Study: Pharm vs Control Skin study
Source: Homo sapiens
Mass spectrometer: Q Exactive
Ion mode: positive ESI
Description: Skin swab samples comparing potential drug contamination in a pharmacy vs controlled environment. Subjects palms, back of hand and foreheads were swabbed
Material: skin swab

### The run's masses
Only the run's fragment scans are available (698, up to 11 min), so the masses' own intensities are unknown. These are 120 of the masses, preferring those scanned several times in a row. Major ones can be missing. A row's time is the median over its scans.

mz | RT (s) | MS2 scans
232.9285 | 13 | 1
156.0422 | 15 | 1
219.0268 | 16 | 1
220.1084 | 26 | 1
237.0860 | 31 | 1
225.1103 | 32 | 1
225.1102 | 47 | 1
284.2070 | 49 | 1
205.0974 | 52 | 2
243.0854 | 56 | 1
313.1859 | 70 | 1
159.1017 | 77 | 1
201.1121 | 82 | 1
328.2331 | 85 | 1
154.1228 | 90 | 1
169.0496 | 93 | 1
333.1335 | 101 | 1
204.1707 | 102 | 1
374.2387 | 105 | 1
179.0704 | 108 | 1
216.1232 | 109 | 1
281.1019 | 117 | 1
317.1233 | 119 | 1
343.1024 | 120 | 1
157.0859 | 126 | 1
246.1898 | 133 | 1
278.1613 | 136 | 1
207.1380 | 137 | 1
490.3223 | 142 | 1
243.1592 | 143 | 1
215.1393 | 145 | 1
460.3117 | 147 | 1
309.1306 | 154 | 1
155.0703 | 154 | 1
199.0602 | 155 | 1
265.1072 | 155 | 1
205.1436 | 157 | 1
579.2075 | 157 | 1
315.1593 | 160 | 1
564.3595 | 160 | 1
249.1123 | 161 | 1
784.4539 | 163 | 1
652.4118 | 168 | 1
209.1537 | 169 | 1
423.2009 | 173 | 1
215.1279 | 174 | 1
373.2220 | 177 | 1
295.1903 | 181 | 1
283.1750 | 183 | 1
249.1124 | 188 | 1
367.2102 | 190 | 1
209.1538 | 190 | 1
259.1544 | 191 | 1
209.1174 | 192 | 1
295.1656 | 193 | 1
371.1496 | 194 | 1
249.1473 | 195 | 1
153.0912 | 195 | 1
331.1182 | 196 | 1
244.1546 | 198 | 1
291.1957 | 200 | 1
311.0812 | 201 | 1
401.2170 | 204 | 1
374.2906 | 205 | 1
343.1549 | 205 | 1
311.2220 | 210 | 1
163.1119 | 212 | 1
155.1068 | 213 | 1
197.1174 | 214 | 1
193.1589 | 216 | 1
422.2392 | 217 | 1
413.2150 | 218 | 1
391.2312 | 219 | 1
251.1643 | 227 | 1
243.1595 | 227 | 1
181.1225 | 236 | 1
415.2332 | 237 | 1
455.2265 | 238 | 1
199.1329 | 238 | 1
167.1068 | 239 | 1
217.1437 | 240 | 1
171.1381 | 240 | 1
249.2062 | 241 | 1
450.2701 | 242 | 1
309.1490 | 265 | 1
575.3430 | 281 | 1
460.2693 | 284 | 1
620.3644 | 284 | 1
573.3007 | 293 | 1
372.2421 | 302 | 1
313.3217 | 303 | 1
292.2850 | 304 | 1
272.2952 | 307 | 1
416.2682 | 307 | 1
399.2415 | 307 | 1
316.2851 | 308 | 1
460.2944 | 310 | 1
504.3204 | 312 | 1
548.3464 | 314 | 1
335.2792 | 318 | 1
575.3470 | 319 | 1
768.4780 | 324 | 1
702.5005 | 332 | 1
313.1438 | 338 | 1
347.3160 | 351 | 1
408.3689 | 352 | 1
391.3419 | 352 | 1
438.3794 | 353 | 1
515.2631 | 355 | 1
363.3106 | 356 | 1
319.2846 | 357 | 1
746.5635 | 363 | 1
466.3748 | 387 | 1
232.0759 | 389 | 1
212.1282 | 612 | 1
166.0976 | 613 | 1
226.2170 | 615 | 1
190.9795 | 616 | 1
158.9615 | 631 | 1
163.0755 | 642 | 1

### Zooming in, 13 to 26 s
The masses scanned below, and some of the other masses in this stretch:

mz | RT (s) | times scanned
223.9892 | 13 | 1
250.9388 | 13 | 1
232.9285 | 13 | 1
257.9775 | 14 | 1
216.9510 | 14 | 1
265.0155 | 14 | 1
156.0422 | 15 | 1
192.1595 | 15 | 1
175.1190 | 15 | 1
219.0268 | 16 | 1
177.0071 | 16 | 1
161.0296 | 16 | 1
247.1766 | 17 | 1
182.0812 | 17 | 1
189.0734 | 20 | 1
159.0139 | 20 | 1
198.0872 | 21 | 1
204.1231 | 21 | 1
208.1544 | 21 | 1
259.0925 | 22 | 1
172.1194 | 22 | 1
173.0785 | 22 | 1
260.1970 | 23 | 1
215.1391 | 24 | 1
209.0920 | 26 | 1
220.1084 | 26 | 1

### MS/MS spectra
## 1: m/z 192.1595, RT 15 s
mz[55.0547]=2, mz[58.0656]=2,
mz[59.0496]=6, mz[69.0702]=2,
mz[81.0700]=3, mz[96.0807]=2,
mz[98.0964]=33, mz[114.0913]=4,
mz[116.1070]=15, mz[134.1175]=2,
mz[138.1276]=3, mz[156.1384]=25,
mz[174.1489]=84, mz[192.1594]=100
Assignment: Putatively Triisopropanolamine (C9H21NO3, [M+H]+): CC(O)CN(CC(C)O)CC(C)O.
Fragment ions: 192.1594 precursor; 174.1489 C9H20NO2+ (H2O lost); 156.1384 C9H18NO+ (2 H2O lost); 138.1276 C9H16N+ (3 H2O lost); 116.1070 C6H14NO+ (C3H8O2 lost); 114.0913 C6H12NO+; 98.0964 C6H12N+; 96.0807 C6H10N+; 81.0700 C6H9+; 59.0496 C3H7O+

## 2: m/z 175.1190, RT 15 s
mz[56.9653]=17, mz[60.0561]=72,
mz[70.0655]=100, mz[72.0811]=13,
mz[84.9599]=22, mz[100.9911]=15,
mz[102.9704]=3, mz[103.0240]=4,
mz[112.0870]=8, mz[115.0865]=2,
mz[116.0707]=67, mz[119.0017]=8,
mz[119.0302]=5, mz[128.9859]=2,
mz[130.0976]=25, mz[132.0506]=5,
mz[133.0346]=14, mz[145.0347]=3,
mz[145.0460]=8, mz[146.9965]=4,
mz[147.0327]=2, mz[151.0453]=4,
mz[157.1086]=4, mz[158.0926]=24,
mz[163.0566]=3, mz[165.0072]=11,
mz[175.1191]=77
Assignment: Formula C6H14N4O2, ion [M+H]+. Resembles Arginine (N=C(N)NCCCC(N)C(=O)O) but not peak for peak; possibly an isomer. Class: Carboxylic acids and derivatives.
Fragment ions: 175.1191 precursor; 158.0926 C6H12N3O2+ (NH3 lost); 157.1086 C6H13N4O+ (H2O lost); 130.0976 C5H12N3O+ (CH3NO lost); 116.0707 C5H10NO2+ (CH5N3 lost); 115.0865 C5H11N2O+ (CH4N2O lost); 112.0870 C5H10N3+ (CH5NO2 lost); 72.0811 C4H10N+; 70.0655 C4H8N+

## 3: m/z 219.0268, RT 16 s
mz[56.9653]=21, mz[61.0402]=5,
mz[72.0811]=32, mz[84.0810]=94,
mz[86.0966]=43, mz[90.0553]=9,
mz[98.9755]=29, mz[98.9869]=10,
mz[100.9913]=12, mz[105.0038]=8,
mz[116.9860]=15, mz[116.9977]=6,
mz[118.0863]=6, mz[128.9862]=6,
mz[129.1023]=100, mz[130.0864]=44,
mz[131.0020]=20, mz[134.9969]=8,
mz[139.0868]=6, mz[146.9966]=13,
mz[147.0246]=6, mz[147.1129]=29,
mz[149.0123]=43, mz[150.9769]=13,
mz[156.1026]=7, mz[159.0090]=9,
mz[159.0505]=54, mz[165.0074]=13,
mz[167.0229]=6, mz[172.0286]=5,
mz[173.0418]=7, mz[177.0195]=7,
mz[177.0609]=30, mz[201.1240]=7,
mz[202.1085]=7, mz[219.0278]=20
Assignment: Small ions: 90.0553 C3H8NO2+. No formula scored well. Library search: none.

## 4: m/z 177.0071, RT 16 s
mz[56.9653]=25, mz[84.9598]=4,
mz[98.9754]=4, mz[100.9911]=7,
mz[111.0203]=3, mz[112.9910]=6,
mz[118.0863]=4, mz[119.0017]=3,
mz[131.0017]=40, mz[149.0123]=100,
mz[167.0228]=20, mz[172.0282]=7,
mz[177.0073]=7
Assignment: Probably not a sample metabolite as such: calcium adduct ion, CaC4H9O5+.

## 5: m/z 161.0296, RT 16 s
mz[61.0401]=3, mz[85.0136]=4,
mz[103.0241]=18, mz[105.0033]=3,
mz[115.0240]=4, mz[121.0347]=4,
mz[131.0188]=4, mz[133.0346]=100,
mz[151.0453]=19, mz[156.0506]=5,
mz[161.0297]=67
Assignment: Probably not a sample metabolite as such: magnesium adduct ion, MgC4H9O5+.

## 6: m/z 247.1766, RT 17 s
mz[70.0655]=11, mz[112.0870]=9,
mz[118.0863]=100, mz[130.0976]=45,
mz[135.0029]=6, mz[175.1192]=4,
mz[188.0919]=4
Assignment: Tentative formulas, best first: C10H23N4O3+ 0.76. Top candidate: [M+H]+ of C10H22N4O3. Under C10H23N4O3+: fragments: 175.1192 C6H15N4O2+, 130.0976 C5H12N3O+, 118.0863 C5H12NO2+, 112.0870 C5H10N3+, 70.0655 C4H8N+. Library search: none.

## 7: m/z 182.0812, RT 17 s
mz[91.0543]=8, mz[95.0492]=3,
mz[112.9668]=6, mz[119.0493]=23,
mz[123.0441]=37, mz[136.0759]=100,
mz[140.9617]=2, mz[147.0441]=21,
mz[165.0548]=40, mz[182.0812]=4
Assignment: Putatively Tyrosine (C9H11NO3, [M+H]+): NC(Cc1ccc(O)cc1)C(=O)O. (Organic acids and derivatives > Carboxylic acids and derivatives).
Fragment ions: 182.0812 precursor; 165.0548 C9H9O3+ (NH3 lost); 147.0441 C9H7O2+ (H2O + NH3 lost); 136.0759 C8H10NO+ (CH2O2 lost); 123.0441 C7H7O2+ (C2H5NO lost); 119.0493 C8H7O+ (CH5NO2 lost); 95.0492 C6H7O+ (C3H5NO2 lost); 91.0543 C7H7+ (C2H5NO3 lost)

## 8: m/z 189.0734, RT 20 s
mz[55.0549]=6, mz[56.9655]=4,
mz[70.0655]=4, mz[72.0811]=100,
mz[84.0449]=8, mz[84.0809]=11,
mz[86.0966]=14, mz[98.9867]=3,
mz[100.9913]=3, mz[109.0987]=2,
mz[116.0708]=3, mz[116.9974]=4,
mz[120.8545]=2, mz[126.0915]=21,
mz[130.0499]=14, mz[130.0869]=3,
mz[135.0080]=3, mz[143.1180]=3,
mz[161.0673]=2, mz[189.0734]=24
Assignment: Small ions: 130.0499 C5H8NO3+, 84.0809 C5H10N+, 84.0449 C4H6NO+. No formula scored well. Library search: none.

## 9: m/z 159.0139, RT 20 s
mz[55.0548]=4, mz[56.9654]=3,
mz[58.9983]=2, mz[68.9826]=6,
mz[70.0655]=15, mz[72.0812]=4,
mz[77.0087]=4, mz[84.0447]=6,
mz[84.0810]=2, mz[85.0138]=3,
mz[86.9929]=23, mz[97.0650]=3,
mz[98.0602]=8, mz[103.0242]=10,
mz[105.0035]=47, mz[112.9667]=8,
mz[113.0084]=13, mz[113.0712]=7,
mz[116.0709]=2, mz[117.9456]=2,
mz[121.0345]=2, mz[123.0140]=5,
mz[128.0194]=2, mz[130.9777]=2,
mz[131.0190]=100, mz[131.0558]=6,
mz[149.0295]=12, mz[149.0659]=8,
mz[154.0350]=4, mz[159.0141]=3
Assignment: Precursor loses CO to 131.0190, CH2O2 to 113.0084. No formula scored well. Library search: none.

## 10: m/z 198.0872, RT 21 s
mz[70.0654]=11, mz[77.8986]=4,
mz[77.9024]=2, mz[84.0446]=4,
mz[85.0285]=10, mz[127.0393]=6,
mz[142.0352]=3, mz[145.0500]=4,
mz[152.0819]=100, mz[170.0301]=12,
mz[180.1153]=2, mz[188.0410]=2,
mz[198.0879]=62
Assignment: Likely formula C8H11N3O3 ([M+H]+, ion C8H12N3O3+). Class: Carboxylic acids and derivatives.
Candidates for C8H11N3O3 [M+H]+, with the chance of each: N-Acetylhistidine, CC(=O)NC(Cc1cnc[nH]1)C(=O)O: 0.45; something else: 0.55
Fragment ions: 198.0879 precursor; 152.0819 C7H10N3O+ (CH2O2 lost); 127.0393 C6H7O3+ (C2H5N3 lost); 85.0285 C4H5O2+; 84.0446 C4H6NO+; 70.0654 C4H8N+

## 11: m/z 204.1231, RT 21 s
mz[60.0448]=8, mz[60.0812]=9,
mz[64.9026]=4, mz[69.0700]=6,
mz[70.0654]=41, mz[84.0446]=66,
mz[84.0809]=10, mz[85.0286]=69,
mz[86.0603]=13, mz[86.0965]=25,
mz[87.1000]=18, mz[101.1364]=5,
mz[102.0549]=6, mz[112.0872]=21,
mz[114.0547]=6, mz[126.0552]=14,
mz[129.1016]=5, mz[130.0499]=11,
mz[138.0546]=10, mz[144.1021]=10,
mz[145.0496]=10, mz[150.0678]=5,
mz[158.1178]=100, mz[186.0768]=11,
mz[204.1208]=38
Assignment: Ion formula C9H18NO4+; adduct and structure open. Class: Carboxylic acids and derivatives.
Fragment ions: 204.1208 precursor; 158.1178 C8H16NO2+ (CH2O2 lost); 145.0496 C6H9O4+ (C3H9N lost); 144.1021 C7H14NO2+ (C2H4O2 lost); 138.0546 C7H8NO2+; 130.0499 C5H8NO3+ (C4H10O lost); 126.0552 C6H8NO2+; 114.0547 C5H8NO2+ (C4H10O2 lost); 102.0549 C4H8NO2+; 86.0965 C5H12N+; 86.0603 C4H8NO+; 85.0286 C4H5O2+; 84.0809 C5H10N+; 84.0446 C4H6NO+; 70.0654 C4H8N+; 69.0700 C5H9+; 60.0812 C3H10N+; 60.0448 C2H6NO+

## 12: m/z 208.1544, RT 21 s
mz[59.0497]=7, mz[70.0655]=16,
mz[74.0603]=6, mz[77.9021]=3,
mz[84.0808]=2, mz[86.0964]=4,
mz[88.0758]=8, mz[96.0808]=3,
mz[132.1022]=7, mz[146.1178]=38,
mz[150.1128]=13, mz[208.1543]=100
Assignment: Ion formula C9H22NO4+; adduct and structure open.
Fragment ions: 208.1543 precursor; 150.1128 C6H16NO3+ (C3H6O lost); 146.1178 C7H16NO2+ (C2H6O2 lost); 132.1022 C6H14NO2+ (C3H8O2 lost); 96.0808 C6H10N+; 88.0758 C4H10NO+; 86.0964 C5H12N+; 84.0808 C5H10N+; 74.0603 C3H8NO+; 70.0655 C4H8N+; 59.0497 C3H7O+

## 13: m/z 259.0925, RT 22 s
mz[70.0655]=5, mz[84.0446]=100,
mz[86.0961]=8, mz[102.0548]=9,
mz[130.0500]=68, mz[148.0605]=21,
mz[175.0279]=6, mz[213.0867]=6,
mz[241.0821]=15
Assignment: Ion formula C10H15N2O6+; adduct and structure open. Class: Carboxylic acids and derivatives.
Fragment ions: 241.0821 C10H13N2O5+ (H2O lost); 213.0867 C9H13N2O4+ (CH2O2 lost); 148.0605 C5H10NO4+; 130.0500 C5H8NO3+; 102.0548 C4H8NO2+; 86.0961 C5H12N+; 84.0446 C4H6NO+; 70.0655 C4H8N+

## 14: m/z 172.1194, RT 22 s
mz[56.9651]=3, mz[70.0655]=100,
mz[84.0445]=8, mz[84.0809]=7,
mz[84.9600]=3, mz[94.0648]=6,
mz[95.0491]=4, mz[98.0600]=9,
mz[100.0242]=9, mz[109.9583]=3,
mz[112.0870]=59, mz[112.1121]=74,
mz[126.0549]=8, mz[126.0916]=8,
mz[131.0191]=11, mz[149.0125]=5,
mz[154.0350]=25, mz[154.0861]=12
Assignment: Tentative composition C6H14N5O+.
Candidates for C6H13N5O [M+H]+, with the chance of each: N=C(N)NCCCC(=N)C(N)=O (in silico): 0.05; Moroxydine, N=C(N=C(N)N)N1CCOCC1: 0.04; NC(N)=NCCCC(N)N=C=O (in silico): 0.03; something else: 0.88
Fragment ions: 154.0861 C6H10N4O+•; 112.0870 C5H10N3+ (CH4N2O lost); 84.0445 C4H6NO+ (C2H8N4 lost); 70.0655 C4H8N+

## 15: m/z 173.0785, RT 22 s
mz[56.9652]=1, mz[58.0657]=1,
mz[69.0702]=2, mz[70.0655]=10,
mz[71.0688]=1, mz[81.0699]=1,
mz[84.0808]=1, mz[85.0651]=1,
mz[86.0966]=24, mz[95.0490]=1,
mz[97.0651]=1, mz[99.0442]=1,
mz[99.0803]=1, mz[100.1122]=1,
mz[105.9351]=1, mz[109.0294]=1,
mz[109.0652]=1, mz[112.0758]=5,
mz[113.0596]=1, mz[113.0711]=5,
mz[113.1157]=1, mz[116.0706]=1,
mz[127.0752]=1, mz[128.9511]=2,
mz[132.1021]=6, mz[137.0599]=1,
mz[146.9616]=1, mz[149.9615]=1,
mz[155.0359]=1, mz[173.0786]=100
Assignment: Small ions: 116.0706 C5H10NO2+, 113.0711 C5H9N2O+, 70.0655 C4H8N+. No formula scored well. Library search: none.

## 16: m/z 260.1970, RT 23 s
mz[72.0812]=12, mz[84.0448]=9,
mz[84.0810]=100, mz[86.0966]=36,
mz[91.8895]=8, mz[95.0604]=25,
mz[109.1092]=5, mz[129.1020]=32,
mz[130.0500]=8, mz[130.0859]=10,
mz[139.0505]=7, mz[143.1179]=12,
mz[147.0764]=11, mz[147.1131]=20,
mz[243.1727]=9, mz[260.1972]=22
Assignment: [M+H]+ of C12H25N3O3; a weak lead is H-Lys-Leu-OH, CC(C)CC(NC(=O)C(N)CCCCN)C(=O)O or something close to it. Class: Carboxylic acids and derivatives.
Fragment ions: 260.1972 precursor; 147.1131 C6H15N2O2+; 147.0764 C5H11N2O3+; 143.1179 C7H15N2O+; 139.0505 C6H7N2O2+; 130.0859 C6H12NO2+; 130.0500 C5H8NO3+; 129.1020 C6H13N2O+; 95.0604 C5H7N2+; 86.0966 C5H12N+; 84.0810 C5H10N+; 84.0448 C4H6NO+; 72.0812 C4H10N+

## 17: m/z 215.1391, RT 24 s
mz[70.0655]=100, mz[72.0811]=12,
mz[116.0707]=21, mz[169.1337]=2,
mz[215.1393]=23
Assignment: Likely formula C10H18N2O3 ([M+H]+, ion C10H19N2O3+). Class: Carboxylic acids and derivatives.
Candidates for C10H18N2O3 [M+H]+, with the chance of each: H-Pro-Val-OH, CC(C)C(NC(=O)C1CCCN1)C(=O)O: 0.11; something else: 0.89
Fragment ions: 215.1393 precursor; 116.0707 C5H10NO2+ (C5H9NO lost); 72.0811 C4H10N+; 70.0655 C4H8N+

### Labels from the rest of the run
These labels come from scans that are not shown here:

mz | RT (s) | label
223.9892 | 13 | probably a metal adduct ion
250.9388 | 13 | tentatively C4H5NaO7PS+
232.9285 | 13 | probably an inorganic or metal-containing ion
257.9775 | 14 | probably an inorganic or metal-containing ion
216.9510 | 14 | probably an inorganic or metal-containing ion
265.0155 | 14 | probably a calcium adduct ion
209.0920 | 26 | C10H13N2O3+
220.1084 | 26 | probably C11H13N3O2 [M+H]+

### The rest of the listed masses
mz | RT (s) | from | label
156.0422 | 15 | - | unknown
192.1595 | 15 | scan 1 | putatively Triisopropanolamine, C9H21NO3 [M+H]+, usually a lab contaminant
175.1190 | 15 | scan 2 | tentatively Arginine or an isomer, C6H14N4O2 [M+H]+
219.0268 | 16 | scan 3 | unknown
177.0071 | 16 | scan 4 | probably a calcium adduct ion
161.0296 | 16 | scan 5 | probably a magnesium adduct ion
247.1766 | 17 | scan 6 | unknown
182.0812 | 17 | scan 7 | putatively Tyrosine, C9H11NO3 [M+H]+
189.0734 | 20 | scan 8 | unknown
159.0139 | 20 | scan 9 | unknown
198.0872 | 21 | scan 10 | probably C8H11N3O3 [M+H]+
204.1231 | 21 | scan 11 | C9H18NO4+
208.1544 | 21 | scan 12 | C9H22NO4+
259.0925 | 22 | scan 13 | C10H15N2O6+
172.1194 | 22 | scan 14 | tentatively C6H14N5O+
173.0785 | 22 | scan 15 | unknown
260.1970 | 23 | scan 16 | tentatively H-Lys-Leu-OH or an isomer, C12H25N3O3 [M+H]+
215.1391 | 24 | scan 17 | probably C10H18N2O3 [M+H]+